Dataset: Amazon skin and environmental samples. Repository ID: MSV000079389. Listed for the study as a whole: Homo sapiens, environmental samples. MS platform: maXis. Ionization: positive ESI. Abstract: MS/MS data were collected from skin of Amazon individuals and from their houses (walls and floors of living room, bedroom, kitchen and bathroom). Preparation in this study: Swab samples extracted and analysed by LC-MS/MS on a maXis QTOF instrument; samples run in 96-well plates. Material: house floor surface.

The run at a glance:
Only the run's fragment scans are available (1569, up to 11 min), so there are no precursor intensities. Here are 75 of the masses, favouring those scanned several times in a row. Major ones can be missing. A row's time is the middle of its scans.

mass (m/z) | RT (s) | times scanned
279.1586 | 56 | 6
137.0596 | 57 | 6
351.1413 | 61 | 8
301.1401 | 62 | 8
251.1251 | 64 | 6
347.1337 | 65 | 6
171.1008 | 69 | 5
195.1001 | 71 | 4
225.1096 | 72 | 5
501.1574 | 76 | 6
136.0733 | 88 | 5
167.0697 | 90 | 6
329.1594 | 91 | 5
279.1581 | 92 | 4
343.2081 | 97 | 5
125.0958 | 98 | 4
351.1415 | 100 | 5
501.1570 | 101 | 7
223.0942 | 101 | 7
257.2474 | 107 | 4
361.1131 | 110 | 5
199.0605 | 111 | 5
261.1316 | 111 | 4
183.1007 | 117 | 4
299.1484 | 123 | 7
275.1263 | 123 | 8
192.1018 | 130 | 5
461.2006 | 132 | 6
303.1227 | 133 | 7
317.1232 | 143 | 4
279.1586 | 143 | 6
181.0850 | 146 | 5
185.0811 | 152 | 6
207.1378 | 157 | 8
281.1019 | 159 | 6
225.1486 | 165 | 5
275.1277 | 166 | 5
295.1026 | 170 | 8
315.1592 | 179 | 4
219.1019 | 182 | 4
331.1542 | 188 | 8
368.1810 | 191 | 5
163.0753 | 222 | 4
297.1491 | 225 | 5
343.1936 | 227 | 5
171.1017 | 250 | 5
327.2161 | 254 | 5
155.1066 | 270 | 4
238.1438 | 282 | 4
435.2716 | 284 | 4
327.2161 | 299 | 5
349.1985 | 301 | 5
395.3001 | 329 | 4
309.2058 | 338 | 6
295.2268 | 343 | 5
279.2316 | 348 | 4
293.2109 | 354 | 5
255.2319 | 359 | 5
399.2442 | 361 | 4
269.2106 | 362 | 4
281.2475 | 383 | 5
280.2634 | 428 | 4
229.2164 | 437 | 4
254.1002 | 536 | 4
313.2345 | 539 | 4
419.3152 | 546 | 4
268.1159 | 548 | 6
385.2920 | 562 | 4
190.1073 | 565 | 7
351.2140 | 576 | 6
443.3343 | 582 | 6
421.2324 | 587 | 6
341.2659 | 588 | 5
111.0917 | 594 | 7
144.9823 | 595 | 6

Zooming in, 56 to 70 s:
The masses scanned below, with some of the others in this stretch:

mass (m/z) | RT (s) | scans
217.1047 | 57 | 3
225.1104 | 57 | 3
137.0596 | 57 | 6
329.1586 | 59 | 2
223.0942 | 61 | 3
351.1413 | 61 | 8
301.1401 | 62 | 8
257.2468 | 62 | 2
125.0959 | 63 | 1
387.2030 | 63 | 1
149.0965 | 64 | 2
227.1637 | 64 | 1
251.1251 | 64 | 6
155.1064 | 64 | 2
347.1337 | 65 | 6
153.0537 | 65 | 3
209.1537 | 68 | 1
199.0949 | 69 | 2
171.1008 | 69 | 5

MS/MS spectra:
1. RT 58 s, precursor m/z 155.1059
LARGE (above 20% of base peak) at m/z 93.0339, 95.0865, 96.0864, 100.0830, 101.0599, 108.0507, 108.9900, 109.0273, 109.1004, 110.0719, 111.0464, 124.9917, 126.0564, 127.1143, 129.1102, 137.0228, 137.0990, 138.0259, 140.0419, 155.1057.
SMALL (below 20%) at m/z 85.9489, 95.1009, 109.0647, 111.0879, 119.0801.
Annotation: Ion formula probably C9H15O2+. This scan alone may not settle the call.

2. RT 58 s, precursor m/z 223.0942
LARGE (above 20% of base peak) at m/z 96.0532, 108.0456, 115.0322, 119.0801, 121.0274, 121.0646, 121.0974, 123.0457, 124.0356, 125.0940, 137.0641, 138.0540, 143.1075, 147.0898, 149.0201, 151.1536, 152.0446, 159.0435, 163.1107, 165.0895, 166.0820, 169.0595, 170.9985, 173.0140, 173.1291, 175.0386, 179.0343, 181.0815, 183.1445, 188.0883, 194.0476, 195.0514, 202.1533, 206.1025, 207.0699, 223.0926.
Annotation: Ion formula probably C10H16NaO4+. This scan alone may not settle the call. Much of the strong signal is not assigned to this ion.

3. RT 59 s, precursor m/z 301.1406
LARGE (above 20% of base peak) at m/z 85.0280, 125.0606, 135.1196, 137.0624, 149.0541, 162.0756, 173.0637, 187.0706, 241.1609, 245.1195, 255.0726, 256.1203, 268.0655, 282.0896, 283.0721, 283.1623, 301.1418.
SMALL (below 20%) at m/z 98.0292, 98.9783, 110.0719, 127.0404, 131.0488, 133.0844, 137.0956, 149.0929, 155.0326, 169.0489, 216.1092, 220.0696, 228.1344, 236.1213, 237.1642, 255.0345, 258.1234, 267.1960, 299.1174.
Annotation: Ion formula probably C16H22NaO4+. This scan alone may not settle the call. Much of the strong signal is not assigned to this ion.

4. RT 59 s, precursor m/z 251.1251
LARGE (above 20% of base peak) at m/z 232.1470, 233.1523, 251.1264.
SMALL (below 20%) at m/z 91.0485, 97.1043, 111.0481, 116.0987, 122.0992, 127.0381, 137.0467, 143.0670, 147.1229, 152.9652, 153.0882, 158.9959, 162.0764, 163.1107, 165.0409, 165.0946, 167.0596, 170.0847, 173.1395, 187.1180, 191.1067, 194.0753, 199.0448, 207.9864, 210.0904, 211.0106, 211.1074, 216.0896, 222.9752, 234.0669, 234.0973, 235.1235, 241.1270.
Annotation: Ion formula probably C12H20NaO4+. This scan alone may not settle the call. Much of the strong signal is not assigned to this ion.

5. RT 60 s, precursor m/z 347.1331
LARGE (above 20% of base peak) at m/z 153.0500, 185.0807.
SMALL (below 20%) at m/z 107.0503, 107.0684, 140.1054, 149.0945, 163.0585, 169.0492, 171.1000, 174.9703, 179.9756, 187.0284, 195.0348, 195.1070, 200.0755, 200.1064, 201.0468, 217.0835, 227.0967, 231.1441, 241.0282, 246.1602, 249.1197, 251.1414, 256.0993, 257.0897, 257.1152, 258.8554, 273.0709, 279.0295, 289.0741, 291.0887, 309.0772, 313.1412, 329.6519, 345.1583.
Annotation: Ion formula probably C15H23O9+. This scan alone may not settle the call. Much of the strong signal is not assigned to this ion.

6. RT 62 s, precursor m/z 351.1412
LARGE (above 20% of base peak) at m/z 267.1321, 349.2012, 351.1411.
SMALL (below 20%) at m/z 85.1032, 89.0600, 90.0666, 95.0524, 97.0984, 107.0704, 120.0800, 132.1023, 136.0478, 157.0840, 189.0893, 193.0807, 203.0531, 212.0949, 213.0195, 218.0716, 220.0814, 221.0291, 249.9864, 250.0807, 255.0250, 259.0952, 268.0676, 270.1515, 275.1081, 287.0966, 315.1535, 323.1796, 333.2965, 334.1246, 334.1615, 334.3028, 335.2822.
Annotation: Precursor loses C6H10O5 to 189.0893. Small ions: 132.1023 C6H14NO2+, 120.0800 C8H10N+, 107.0704 C4H11O3+, 89.0600 C4H9O2+. Possible markers: 120.0800 (phenylalanine immonium), 89.0600 (polyethylene glycol unit).

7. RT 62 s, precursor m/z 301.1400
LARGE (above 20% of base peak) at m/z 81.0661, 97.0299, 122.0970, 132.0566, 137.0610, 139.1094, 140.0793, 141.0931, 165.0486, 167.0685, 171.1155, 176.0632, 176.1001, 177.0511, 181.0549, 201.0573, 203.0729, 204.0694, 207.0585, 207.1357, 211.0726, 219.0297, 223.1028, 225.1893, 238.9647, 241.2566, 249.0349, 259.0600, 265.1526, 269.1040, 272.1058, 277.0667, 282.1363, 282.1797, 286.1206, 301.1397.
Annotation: Ion formula probably C16H22NaO4+. This scan alone may not settle the call. Much of the strong signal is not assigned to this ion.

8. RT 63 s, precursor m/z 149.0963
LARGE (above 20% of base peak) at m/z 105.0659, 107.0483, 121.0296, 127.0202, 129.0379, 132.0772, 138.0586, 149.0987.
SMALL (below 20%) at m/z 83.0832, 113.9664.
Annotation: Ion C10H13O+, likely [M+H]+ of C10H12O; structure open.

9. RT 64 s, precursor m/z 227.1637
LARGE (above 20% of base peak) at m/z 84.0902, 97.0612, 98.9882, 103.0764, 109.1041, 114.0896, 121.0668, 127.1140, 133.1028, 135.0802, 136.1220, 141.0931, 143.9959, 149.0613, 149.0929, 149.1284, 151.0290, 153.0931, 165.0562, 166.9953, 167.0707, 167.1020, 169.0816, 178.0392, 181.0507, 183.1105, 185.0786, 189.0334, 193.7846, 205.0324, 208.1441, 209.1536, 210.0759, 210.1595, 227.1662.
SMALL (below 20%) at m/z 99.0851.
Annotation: Ion formula probably C13H23O3+. Much of the strong signal is not assigned to this ion.

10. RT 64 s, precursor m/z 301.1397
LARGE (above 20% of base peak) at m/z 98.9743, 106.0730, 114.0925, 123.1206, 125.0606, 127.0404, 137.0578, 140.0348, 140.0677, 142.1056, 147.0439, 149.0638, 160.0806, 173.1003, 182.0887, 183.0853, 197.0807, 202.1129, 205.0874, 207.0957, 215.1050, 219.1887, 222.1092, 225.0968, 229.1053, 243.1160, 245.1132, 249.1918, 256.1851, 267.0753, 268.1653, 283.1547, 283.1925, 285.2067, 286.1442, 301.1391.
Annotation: Ion formula probably C16H22NaO4+. This scan alone may not settle the call. Much of the strong signal is not assigned to this ion.

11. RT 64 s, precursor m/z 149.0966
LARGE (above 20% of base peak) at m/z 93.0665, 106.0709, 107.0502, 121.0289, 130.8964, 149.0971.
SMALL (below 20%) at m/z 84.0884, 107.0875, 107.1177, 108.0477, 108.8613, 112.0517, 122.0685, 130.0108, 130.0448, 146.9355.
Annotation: Ion C10H13O+, likely [M+H]+ of C10H12O; structure open.

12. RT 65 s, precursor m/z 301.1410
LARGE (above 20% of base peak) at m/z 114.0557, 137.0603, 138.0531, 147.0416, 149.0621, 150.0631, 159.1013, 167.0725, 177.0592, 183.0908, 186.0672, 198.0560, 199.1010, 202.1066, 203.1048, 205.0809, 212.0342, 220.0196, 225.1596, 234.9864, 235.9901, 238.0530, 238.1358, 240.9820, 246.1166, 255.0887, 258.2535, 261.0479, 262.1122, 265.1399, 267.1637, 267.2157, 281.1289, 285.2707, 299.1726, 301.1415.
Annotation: Ion formula probably C16H22NaO4+. This scan alone may not settle the call. Much of the strong signal is not assigned to this ion.

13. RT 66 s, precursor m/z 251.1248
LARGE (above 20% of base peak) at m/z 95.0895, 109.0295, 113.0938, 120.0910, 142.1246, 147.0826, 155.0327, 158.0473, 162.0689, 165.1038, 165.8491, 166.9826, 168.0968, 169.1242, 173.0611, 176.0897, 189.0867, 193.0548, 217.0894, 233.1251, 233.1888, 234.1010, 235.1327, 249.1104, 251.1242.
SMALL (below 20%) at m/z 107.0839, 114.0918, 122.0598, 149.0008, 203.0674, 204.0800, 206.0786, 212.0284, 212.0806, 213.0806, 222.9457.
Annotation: Ion formula probably C12H20NaO4+. This scan alone may not settle the call. Much of the strong signal is not assigned to this ion.

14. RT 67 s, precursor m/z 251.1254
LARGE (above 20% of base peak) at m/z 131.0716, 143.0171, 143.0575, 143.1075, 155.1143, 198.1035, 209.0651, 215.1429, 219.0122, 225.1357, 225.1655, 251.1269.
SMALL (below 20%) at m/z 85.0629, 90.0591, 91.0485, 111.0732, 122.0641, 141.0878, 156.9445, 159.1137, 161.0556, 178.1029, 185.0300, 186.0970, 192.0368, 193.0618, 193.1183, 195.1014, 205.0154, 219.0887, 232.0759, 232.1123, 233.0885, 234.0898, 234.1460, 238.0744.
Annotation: Ion formula probably C12H20NaO4+. This scan alone may not settle the call. Much of the strong signal is not assigned to this ion.

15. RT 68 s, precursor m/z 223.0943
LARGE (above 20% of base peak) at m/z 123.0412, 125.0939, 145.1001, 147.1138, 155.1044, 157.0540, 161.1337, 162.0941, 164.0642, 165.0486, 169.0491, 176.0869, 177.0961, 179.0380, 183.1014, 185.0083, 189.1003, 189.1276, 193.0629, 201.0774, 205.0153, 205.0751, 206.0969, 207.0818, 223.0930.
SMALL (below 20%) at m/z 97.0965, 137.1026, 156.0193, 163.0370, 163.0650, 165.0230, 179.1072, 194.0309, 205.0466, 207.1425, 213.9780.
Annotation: Ion formula probably C10H16NaO4+. This scan alone may not settle the call. Much of the strong signal is not assigned to this ion.

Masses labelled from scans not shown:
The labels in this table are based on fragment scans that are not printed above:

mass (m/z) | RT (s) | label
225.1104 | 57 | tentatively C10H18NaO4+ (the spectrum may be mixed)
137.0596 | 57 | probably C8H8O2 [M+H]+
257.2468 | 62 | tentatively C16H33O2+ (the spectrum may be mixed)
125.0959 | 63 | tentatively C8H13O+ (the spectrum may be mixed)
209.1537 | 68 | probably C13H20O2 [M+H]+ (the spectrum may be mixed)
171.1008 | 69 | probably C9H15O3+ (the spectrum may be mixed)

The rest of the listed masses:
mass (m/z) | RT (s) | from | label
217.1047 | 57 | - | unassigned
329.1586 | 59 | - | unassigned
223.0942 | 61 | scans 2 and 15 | tentatively C10H16NaO4+ (the spectrum may be mixed)
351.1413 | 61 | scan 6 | unassigned
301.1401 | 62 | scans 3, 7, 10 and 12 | tentatively C16H22NaO4+ (the spectrum may be mixed)
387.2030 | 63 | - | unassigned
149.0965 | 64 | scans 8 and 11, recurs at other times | probably C10H12O [M+H]+ (perhaps background, or a peak's tail)
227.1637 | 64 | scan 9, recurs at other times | tentatively C13H23O3+ (the spectrum may be mixed) (perhaps background, or a peak's tail)
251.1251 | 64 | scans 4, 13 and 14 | tentatively C12H20NaO4+ (the spectrum may be mixed)
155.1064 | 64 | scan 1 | tentatively C9H15O2+
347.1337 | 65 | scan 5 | tentatively C15H23O9+ (the spectrum may be mixed)
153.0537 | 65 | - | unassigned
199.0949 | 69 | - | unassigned